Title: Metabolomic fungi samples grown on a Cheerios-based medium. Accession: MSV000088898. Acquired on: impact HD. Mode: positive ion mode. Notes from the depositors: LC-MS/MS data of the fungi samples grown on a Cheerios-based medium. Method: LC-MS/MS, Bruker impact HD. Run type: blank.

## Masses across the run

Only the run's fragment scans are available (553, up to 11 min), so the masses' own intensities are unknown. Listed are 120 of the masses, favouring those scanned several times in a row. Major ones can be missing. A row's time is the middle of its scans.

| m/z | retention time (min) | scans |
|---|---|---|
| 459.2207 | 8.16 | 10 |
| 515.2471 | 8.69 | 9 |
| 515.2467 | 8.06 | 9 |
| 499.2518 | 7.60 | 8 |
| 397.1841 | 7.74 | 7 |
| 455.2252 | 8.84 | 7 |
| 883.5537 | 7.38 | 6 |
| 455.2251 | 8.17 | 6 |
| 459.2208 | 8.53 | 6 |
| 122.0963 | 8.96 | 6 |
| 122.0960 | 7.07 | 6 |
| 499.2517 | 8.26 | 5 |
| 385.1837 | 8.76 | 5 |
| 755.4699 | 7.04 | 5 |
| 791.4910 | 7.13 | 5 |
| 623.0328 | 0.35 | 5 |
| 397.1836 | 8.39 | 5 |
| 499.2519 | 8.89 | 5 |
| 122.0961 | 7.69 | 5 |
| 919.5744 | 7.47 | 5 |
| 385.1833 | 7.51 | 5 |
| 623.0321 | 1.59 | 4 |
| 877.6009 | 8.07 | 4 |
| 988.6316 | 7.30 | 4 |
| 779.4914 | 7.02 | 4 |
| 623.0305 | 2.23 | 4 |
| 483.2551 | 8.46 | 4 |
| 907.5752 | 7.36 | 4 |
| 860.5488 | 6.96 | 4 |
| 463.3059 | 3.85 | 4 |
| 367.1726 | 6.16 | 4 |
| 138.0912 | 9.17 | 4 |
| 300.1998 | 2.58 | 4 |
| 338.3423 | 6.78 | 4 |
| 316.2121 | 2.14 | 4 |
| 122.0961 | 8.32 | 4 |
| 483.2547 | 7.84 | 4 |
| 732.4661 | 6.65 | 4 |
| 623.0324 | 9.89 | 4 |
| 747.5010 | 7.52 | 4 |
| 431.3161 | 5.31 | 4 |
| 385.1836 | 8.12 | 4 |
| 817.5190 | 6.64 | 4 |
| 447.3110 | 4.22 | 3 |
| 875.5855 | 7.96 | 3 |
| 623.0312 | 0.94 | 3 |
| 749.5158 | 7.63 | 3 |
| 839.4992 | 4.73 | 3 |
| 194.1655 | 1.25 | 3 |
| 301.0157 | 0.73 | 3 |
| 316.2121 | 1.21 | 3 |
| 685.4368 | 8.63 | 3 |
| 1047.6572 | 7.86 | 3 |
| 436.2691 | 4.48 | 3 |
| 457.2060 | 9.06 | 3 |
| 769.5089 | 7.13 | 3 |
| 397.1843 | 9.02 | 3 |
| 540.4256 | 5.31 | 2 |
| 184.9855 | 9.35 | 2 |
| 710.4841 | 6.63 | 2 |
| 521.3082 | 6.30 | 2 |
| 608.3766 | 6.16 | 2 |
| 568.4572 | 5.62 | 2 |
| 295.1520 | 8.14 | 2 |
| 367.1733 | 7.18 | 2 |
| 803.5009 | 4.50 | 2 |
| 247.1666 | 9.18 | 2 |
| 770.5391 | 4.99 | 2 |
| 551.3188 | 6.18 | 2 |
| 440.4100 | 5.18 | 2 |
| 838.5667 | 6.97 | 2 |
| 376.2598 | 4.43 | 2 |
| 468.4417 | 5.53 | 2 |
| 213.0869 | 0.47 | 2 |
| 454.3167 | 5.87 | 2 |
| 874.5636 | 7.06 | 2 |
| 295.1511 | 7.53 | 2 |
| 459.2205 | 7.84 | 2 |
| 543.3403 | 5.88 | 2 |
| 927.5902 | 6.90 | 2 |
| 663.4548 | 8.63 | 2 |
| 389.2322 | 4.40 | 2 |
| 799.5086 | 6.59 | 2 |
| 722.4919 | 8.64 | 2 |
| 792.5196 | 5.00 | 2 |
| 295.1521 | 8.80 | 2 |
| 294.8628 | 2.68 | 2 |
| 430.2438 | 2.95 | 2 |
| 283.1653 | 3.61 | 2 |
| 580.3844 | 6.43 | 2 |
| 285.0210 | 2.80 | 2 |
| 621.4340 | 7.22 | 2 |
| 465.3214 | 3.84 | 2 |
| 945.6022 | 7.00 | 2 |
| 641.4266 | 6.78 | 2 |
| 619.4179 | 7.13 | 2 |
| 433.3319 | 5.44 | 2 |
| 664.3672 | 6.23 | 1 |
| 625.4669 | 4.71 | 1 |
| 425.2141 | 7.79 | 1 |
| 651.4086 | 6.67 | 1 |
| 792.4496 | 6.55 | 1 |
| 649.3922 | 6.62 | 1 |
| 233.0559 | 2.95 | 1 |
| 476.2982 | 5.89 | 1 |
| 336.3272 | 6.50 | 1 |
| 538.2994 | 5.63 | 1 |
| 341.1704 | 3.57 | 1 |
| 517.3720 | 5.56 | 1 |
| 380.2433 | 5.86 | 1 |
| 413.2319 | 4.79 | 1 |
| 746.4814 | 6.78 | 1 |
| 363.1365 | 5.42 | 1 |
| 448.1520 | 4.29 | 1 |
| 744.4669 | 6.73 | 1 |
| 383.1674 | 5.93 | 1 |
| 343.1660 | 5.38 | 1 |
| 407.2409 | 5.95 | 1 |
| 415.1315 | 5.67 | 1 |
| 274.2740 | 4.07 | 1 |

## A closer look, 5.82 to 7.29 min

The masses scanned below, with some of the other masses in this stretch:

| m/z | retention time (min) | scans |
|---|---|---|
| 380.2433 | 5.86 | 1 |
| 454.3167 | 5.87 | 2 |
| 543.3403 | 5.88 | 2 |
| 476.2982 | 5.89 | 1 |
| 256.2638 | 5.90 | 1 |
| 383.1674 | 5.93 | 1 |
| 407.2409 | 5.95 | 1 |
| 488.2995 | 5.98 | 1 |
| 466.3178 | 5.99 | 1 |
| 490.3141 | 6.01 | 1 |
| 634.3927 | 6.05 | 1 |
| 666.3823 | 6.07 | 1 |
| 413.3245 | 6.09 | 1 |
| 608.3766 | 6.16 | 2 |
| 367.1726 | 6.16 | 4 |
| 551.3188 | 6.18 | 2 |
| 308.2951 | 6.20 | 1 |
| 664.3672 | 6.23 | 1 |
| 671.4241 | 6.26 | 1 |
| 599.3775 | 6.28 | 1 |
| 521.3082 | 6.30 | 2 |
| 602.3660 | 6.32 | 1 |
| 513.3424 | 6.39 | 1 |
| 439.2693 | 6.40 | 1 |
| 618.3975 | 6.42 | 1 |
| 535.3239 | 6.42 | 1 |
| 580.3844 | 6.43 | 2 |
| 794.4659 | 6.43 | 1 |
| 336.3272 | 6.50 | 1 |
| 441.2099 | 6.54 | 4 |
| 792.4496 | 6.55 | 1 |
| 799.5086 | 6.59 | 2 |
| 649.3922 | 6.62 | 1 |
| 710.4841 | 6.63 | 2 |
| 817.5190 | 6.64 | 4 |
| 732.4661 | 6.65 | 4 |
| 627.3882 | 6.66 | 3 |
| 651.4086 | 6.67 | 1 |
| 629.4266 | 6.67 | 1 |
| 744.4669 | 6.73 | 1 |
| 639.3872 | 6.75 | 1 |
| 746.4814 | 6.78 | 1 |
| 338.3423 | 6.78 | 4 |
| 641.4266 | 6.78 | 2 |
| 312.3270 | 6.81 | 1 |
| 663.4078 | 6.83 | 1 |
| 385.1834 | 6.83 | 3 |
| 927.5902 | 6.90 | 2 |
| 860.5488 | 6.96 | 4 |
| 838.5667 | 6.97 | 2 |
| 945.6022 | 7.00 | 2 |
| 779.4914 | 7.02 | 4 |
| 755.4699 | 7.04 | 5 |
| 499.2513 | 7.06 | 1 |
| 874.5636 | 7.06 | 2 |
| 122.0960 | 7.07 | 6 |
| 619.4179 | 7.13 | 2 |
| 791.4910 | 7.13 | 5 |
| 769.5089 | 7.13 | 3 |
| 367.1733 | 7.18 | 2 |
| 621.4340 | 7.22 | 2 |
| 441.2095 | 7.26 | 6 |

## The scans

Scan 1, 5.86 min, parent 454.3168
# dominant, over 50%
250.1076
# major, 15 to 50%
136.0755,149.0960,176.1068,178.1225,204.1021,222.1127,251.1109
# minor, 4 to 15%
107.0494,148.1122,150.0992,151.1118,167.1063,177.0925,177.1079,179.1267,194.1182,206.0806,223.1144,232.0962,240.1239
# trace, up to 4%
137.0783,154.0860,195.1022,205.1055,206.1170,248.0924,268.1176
Best ion formula, uncertain: C25H44NO6+. This ion alone may not settle the call. Estimated probability 0.65.
Annotated peaks: 107.0494 = C7H7O+; 136.0755 = C8H10NO+; 148.1122 = C10H14N+; 149.0960 = C10H13O+; 151.1118 = C10H15O+; 167.1063 = C10H15O2+; 176.1068 = C11H14NO+; 178.1225 = C11H16NO+; 194.1182 = C11H16NO2+; 204.1021 = C12H14NO2+; 206.0806 = C11H12NO3+; 222.1127 = C12H16NO3+; 232.0962 = C13H14NO3+

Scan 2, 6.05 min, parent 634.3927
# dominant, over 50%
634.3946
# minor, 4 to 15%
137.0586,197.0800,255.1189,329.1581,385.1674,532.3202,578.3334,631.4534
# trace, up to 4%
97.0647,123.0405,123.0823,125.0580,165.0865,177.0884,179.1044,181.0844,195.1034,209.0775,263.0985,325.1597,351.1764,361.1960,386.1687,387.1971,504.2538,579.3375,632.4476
By mass alone: 97.0647 C6H9O+.

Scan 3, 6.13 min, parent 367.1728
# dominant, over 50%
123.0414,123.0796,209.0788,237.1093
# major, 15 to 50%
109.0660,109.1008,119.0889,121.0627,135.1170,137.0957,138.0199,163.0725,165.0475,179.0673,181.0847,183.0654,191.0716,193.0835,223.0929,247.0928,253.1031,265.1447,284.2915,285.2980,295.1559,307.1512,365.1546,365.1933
Precursor loses C2H4O2 to 307.1512. By mass alone: 137.0957 C9H13O+, 135.1170 C10H15+, 109.1008 C8H13+.

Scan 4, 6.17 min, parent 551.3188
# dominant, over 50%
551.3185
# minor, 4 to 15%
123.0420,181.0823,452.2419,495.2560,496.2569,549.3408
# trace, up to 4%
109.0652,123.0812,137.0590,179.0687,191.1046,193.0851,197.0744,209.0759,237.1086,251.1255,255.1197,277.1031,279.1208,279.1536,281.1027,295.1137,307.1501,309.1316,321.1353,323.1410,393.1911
Precursor loses C4H8 to 495.2560. By mass alone: 109.0652 C7H9O+.

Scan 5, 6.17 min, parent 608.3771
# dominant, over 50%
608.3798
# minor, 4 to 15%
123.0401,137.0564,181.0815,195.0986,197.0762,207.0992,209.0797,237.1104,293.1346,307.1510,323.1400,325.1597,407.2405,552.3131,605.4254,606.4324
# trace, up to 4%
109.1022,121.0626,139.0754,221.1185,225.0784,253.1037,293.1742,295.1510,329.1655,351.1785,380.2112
Precursor loses C4H8 to 552.3131. By mass alone: 139.0754 C8H11O2+.

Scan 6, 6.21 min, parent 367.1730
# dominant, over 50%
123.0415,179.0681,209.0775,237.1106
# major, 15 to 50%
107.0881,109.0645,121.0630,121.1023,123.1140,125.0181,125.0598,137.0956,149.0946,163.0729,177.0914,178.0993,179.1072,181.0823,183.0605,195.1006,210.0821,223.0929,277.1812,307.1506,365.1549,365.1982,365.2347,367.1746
Best ion formula, uncertain: C17H28NaO7+. This scan alone may not settle the call. Estimated probability 0.76.
Annotated peaks: 109.0645 = C7H9O+; 121.0630 = C6H10NaO+; 125.0598 = C7H9O2+; 137.0956 = C9H13O+; 163.0729 = C8H12NaO2+; 177.0914 = C11H13O2+; 178.0993 = C11H14O2+•; 179.0681 = C8H12NaO3+ (loss of C9H16O4); 179.1072 = C11H15O2+ (loss of C6H13NaO5); 195.1006 = C11H15O3+ (loss of C6H13NaO4); 223.0929 = C10H16NaO4+ (loss of C7H12O3); 307.1506 = C15H24NaO5+ (loss of C2H4O2); 367.1746 = C17H28NaO7+ precursor

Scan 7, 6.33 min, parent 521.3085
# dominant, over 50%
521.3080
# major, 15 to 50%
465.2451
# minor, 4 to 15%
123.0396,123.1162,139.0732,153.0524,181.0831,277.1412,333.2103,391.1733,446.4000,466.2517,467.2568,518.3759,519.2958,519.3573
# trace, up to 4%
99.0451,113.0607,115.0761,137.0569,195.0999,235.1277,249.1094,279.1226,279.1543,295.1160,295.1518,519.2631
Likely formula C27H46O8 ([M+Na]+, ion C27H46NaO8+). This scan alone may not settle the call. Estimated probability 0.80.
Annotated peaks: 115.0761 = C6H11O2+; 123.1162 = C9H15+; 137.0569 = C6H10NaO2+; 139.0732 = C6H12NaO2+; 153.0524 = C6H10NaO3+; 181.0831 = C8H14NaO3+; 195.0999 = C9H16NaO3+; 249.1094 = C12H18NaO4+; 277.1412 = C14H22NaO4+; 279.1226 = C15H19O5+; 295.1518 = C14H24NaO5+; 391.1733 = C19H28NaO7+ (loss of C8H18O); 465.2451 = C23H38NaO8+ (loss of C4H8); 466.2517 = C23H39NaO8+•; 521.3080 = C27H46NaO8+ precursor

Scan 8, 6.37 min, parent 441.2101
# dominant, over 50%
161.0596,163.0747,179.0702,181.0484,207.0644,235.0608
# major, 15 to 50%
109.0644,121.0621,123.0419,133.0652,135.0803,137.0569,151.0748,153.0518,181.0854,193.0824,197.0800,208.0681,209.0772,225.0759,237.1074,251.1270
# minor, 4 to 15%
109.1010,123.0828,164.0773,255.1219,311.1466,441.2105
Likely formula C20H34O9 ([M+Na]+, ion C20H34NaO9+). This scan alone may not settle the call. Estimated probability 0.78.
Annotated peaks: 109.0644 = C7H9O+; 109.1010 = C8H13+; 121.0621 = C6H10NaO+; 133.0652 = C9H9O+; 135.0803 = C9H11O+; 137.0569 = C6H10NaO2+; 151.0748 = C9H11O2+; 153.0518 = C6H10NaO3+; 161.0596 = C10H9O2+; 163.0747 = C10H11O2+; 179.0702 = C10H11O3+; 181.0484 = C9H9O4+; 181.0854 = C10H13O3+; 193.0824 = C9H14NaO3+; 197.0800 = C10H13O4+; 207.0644 = C11H11O4+; 225.0759 = C11H13O5+; 251.1270 = C14H19O4+; 255.1219 = C13H19O5+ (loss of C7H15NaO4); 311.1466 = C14H24NaO6+ (loss of C6H10O3); 441.2105 = C20H34NaO9+ precursor

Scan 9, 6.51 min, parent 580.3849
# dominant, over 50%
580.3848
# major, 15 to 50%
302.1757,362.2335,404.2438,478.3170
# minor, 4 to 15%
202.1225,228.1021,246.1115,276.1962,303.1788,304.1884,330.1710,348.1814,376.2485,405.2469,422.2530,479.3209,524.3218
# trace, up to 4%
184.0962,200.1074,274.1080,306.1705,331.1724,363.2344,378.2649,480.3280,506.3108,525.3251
Ranked ion formulas (unconfirmed): C32H54NO8+ 0.80. Assuming C32H54NO8+: assigned ions: 524.3218 C28H46NO8+, 506.3108 C28H44NO7+, 478.3170 C27H44NO6+, 422.2530 C23H36NO6+, 404.2438 C23H34NO5+, 376.2485 C22H34NO4+, 362.2335 C21H32NO4+, 348.1814 C19H26NO5+, 306.1705 C17H24NO4+, 302.1757 C18H24NO3+, 276.1962 C17H26NO2+, 274.1080 C15H16NO4+, 246.1115 C14H16NO3+, 228.1021 C14H14NO2+, 202.1225 C13H16NO+, 200.1074 C13H14NO+, 184.0962 C9H14NO3+. Precursor loses C4H8 to 524.3218.

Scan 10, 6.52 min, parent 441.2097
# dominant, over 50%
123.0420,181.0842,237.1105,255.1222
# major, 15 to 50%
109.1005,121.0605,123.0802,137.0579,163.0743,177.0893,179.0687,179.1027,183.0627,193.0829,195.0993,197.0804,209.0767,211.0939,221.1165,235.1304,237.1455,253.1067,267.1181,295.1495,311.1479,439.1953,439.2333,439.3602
Likely formula C20H34O9 ([M+Na]+, ion C20H34NaO9+). This scan alone may not settle the call. Estimated probability 0.81.
Annotated peaks: 109.1005 = C8H13+; 123.0802 = C8H11O+; 137.0579 = C6H10NaO2+; 163.0743 = C10H11O2+; 177.0893 = C9H14NaO2+; 181.0842 = C8H14NaO3+; 183.0627 = C7H12NaO4+; 193.0829 = C9H14NaO3+; 195.0993 = C9H16NaO3+; 197.0804 = C10H13O4+; 211.0939 = C9H16NaO4+; 221.1165 = C13H17O3+; 235.1304 = C12H20NaO3+; 237.1455 = C12H22NaO3+; 253.1067 = C13H17O5+; 255.1222 = C13H19O5+ (loss of C7H15NaO4); 311.1479 = C16H23O6+

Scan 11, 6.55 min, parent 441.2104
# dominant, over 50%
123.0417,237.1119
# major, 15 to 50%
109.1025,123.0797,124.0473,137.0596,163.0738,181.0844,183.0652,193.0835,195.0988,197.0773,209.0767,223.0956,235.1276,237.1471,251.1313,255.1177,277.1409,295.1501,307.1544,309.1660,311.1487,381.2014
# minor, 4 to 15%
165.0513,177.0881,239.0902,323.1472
Likely formula C20H34O9 ([M+Na]+, ion C20H34NaO9+). This scan alone may not settle the call. Estimated probability 0.80.
Annotated peaks: 123.0797 = C8H11O+; 137.0596 = C8H9O2+; 165.0513 = C7H10NaO3+; 177.0881 = C9H14NaO2+; 183.0652 = C9H11O4+; 193.0835 = C9H14NaO3+; 195.0988 = C9H16NaO3+; 197.0773 = C8H14NaO4+; 223.0956 = C12H15O4+; 237.1119 = C13H17O4+; 239.0902 = C12H15O5+; 277.1409 = C14H22NaO4+ (loss of C6H12O5); 295.1501 = C14H24NaO5+ (loss of C6H10O4); 307.1544 = C17H23O5+; 309.1660 = C15H26NaO5+ (loss of C5H8O4); 311.1487 = C16H23O6+

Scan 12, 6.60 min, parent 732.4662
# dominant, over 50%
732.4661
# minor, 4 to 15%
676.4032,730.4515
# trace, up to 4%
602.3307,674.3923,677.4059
Ranked ion formulas (unconfirmed): C34H71NO13P+ 0.19; C39H67NNaO10+ 0.15. Precursor loses C4H8 to 676.4032.

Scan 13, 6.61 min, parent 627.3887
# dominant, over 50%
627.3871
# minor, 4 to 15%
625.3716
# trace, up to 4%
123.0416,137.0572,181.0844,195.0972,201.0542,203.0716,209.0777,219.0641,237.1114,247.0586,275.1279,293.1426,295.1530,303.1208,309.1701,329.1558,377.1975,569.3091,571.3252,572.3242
Best ion formula, uncertain: C35H56NaO8+. This scan alone may not settle the call.

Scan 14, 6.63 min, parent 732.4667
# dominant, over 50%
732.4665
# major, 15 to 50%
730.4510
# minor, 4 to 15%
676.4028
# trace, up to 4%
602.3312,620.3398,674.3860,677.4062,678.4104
Ranked ion formulas (unconfirmed): C39H67NNaO10+ 0.46. Precursor loses C4H8 to 676.4028.

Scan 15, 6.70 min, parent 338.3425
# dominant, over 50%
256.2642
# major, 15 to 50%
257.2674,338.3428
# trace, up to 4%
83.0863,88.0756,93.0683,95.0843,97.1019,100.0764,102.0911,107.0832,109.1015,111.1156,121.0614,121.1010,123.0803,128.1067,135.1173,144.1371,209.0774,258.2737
Ion formula C22H44NO+; adduct and structure open.

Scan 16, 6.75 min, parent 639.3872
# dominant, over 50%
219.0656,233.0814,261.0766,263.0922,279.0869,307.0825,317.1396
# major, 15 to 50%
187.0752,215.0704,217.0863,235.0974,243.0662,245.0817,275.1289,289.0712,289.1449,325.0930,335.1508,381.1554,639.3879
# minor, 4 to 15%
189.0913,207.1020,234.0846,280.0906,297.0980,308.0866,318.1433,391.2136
Best ion formula, uncertain: C36H56NaO8+.

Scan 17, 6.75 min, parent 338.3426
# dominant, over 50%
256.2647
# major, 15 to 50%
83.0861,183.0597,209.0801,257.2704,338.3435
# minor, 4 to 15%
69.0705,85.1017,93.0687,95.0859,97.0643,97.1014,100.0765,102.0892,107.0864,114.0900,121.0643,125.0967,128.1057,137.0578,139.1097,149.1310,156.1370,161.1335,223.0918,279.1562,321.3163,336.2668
Ion formula C22H44NO+; adduct and structure open. This scan alone may not settle the call.

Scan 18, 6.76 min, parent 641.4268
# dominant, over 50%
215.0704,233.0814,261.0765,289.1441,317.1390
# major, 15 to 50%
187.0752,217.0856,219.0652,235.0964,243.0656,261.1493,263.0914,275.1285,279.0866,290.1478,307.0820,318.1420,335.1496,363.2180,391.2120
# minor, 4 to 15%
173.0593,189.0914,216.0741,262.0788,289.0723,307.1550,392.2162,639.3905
Best ion formula, uncertain: C35H61O10+. This ion alone may not settle the call. Estimated probability 0.68.
Annotated peaks: 173.0593 = C11H9O2+; 187.0752 = C12H11O2+; 189.0914 = C12H13O2+; 215.0704 = C13H11O3+; 217.0856 = C13H13O3+; 219.0652 = C12H11O4+; 233.0814 = C13H13O4+; 235.0964 = C13H15O4+; 243.0656 = C14H11O4+; 263.0914 = C14H15O5+; 279.0866 = C14H15O6+; 289.1441 = C17H21O4+; 317.1390 = C18H21O5+; 335.1496 = C18H23O6+

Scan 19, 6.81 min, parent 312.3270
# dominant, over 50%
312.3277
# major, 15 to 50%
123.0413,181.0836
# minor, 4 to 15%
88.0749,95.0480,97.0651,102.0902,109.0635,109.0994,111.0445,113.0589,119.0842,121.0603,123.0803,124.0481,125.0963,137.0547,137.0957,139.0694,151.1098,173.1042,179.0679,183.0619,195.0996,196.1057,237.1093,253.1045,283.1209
By mass alone: 111.0445 C6H7O2+, 97.0651 C6H9O+.

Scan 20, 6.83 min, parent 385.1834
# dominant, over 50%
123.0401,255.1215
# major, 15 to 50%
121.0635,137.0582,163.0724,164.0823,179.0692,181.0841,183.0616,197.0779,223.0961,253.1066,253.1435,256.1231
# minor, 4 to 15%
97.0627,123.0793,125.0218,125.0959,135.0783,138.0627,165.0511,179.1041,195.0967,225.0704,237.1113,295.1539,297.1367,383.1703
By mass alone: 125.0959 C8H13O+.

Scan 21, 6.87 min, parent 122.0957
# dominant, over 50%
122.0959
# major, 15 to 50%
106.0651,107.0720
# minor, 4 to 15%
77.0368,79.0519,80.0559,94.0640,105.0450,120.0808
Precursor loses C2H4 to 94.0640, C2H7N to 77.0368. By mass alone: 120.0808 C8H10N+, 106.0651 C7H8N+.

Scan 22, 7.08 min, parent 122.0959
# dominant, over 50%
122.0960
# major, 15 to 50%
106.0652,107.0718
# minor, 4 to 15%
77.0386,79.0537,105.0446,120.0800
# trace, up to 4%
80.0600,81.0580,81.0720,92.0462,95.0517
Likely formula C8H11N ([M+H]+, ion C8H12N+). Estimated probability 0.89.
Annotated peaks: 77.0386 = C6H5+ (loss of C2H7N); 79.0537 = C6H7+ (loss of C2H5N); 106.0652 = C7H8N+ (loss of CH4); 107.0718 = C7H9N+•; 122.0960 = C8H12N+ precursor
Possible structures for C8H11N [M+H]+ (probability): 2,4,6-Trimethylpyridine, Cc1cc(C)nc(C)c1: 0.21; 3,5-Xylidine, Cc1cc(C)cc(N)c1: 0.04; 2,3-Xylidine, Cc1cccc(N)c1C: 0.03; 2,4-Dimethylaniline, Cc1ccc(N)c(C)c1: 0.03; other: 0.69

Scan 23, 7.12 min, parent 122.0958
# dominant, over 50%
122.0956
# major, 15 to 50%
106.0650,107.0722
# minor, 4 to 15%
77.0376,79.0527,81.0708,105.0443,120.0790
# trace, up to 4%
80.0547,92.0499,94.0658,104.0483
Precursor loses C2H7N to 77.0376. By mass alone: 106.0650 C7H8N+, 92.0499 C6H6N+.

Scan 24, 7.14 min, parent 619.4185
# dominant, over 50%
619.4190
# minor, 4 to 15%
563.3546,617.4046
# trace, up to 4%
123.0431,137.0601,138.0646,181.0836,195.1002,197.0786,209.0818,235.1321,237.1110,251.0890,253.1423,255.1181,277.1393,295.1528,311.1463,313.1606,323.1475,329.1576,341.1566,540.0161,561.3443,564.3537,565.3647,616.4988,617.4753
Precursor loses C4H8 to 563.3546. By mass alone: 137.0601 C8H9O2+.

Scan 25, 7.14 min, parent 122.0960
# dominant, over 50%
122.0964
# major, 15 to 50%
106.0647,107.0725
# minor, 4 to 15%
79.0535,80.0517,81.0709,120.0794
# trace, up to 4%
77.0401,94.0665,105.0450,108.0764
Best ion formula, uncertain: C8H12N+. This scan alone may not settle the call. Estimated probability 0.62.
Annotated peaks: 79.0535 = C6H7+ (loss of C2H5N); 106.0647 = C7H8N+ (loss of CH4); 107.0725 = C7H9N+•; 122.0964 = C8H12N+ precursor
Possible structures for C8H11N [M+H]+ (probability): 2,4,6-Trimethylpyridine, Cc1cc(C)nc(C)c1: 0.21; other: 0.79

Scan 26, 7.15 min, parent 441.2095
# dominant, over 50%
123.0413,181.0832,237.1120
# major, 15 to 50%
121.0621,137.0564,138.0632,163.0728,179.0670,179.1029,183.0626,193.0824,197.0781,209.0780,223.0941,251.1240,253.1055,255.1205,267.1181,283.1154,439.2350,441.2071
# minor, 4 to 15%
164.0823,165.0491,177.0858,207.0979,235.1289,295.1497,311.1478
Likely formula C20H34O9 ([M+Na]+, ion C20H34NaO9+). This scan alone may not settle the call. Estimated probability 0.81.
Annotated peaks: 121.0621 = C6H10NaO+; 137.0564 = C6H10NaO2+; 163.0728 = C8H12NaO2+; 164.0823 = C10H12O2+•; 179.0670 = C8H12NaO3+; 181.0832 = C8H14NaO3+; 183.0626 = C7H12NaO4+; 193.0824 = C9H14NaO3+; 197.0781 = C8H14NaO4+; 207.0979 = C10H16NaO3+; 223.0941 = C10H16NaO4+; 237.1120 = C13H17O4+; 255.1205 = C11H20NaO5+ (loss of C9H14O4); 283.1154 = C12H20NaO6+ (loss of C8H14O3); 311.1478 = C16H23O6+; 441.2071 = C20H34NaO9+ precursor

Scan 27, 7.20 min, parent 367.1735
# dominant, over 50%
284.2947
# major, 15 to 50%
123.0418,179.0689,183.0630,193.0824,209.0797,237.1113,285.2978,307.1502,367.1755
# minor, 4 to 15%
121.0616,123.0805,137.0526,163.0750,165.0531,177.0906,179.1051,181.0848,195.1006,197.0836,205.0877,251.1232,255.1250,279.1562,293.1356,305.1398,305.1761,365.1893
Best ion formula, uncertain: C19H27O7+. This scan alone may not settle the call. Some main peaks are unassigned, so the spectrum may be mixed.

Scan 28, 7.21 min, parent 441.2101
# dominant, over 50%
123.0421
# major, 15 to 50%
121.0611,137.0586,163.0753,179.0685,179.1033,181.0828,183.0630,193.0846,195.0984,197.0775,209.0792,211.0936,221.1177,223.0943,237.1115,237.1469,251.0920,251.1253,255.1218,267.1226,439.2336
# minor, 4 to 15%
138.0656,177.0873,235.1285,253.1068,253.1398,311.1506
Likely formula C20H34O9 ([M+Na]+, ion C20H34NaO9+). This scan alone may not settle the call. Estimated probability 0.81.
Annotated peaks: 137.0586 = C8H9O2+; 163.0753 = C10H11O2+; 179.0685 = C8H12NaO3+; 179.1033 = C9H16NaO2+; 181.0828 = C8H14NaO3+; 183.0630 = C7H12NaO4+; 195.0984 = C9H16NaO3+; 197.0775 = C8H14NaO4+; 211.0936 = C9H16NaO4+; 221.1177 = C13H17O3+; 223.0943 = C10H16NaO4+; 237.1115 = C13H17O4+; 251.1253 = C12H20NaO4+ (loss of C8H14O5); 253.1068 = C13H17O5+; 253.1398 = C12H22NaO4+ (loss of C8H12O5); 255.1218 = C13H19O5+ (loss of C7H15NaO4); 267.1226 = C14H19O5+

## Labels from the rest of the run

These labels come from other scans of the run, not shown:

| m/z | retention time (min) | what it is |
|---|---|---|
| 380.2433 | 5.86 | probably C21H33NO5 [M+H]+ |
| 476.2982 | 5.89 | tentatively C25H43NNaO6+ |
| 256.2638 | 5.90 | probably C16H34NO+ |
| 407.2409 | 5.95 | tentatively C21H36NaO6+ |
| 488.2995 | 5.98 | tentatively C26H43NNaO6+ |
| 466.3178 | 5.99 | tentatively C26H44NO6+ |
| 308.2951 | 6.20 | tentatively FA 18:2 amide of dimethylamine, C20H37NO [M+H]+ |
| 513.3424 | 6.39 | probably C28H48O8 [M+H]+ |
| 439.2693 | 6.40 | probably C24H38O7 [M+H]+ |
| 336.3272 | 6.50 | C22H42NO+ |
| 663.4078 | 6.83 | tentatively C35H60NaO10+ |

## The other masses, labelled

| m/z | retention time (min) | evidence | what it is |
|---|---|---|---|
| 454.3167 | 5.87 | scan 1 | tentatively C25H44NO6+ |
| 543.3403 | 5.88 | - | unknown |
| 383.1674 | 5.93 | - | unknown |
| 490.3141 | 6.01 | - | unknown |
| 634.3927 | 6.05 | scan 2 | unknown |
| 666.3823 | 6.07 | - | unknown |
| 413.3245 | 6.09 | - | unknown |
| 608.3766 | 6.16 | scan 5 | unknown |
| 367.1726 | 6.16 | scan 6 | tentatively C17H28NaO7+ |
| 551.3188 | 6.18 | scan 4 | unknown |
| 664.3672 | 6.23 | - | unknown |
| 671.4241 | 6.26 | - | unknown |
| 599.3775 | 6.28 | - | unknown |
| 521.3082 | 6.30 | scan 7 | probably C27H46O8 [M+Na]+ |
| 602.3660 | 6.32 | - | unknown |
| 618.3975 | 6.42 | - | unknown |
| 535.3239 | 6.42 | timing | probably [M+Na]+ of the molecule that gives 513.3424 (C28H48O8) |
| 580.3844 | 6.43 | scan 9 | unknown |
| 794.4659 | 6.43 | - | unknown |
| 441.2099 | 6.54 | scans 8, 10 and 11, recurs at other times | probably C20H34O9 [M+Na]+ (perhaps background, or a peak's tail) |
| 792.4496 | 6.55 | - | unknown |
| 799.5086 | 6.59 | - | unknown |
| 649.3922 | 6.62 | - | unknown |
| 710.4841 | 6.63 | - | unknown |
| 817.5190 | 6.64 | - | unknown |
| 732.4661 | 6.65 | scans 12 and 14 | unknown |
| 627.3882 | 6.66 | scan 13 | tentatively C35H56NaO8+ |
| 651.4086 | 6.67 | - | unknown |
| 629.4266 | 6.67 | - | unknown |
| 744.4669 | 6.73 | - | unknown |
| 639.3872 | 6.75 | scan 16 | tentatively C36H56NaO8+ |
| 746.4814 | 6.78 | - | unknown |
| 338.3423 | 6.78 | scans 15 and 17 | probably C22H44NO+ |
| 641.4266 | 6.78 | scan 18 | tentatively C35H61O10+ |
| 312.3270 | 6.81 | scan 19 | unknown |
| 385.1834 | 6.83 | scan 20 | unknown |
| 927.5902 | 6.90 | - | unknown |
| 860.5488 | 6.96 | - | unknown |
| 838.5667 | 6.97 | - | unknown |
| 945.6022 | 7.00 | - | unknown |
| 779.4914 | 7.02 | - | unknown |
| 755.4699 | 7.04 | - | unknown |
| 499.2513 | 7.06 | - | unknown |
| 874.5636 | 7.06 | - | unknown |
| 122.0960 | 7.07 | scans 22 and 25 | probably C8H11N [M+H]+ |
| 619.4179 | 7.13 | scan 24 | unknown |
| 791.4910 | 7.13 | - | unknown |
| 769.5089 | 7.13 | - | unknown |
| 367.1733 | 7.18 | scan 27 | tentatively C19H27O7+ (the spectrum may be mixed) |
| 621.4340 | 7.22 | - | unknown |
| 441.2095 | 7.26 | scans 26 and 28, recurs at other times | probably C20H34O9 [M+Na]+ (perhaps background, or a peak's tail) |

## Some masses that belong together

- At 6.39 min, 2 masses probably come from one molecule, C28H48O8: 513.3424 [M+H]+ and 535.3239 [M+Na]+.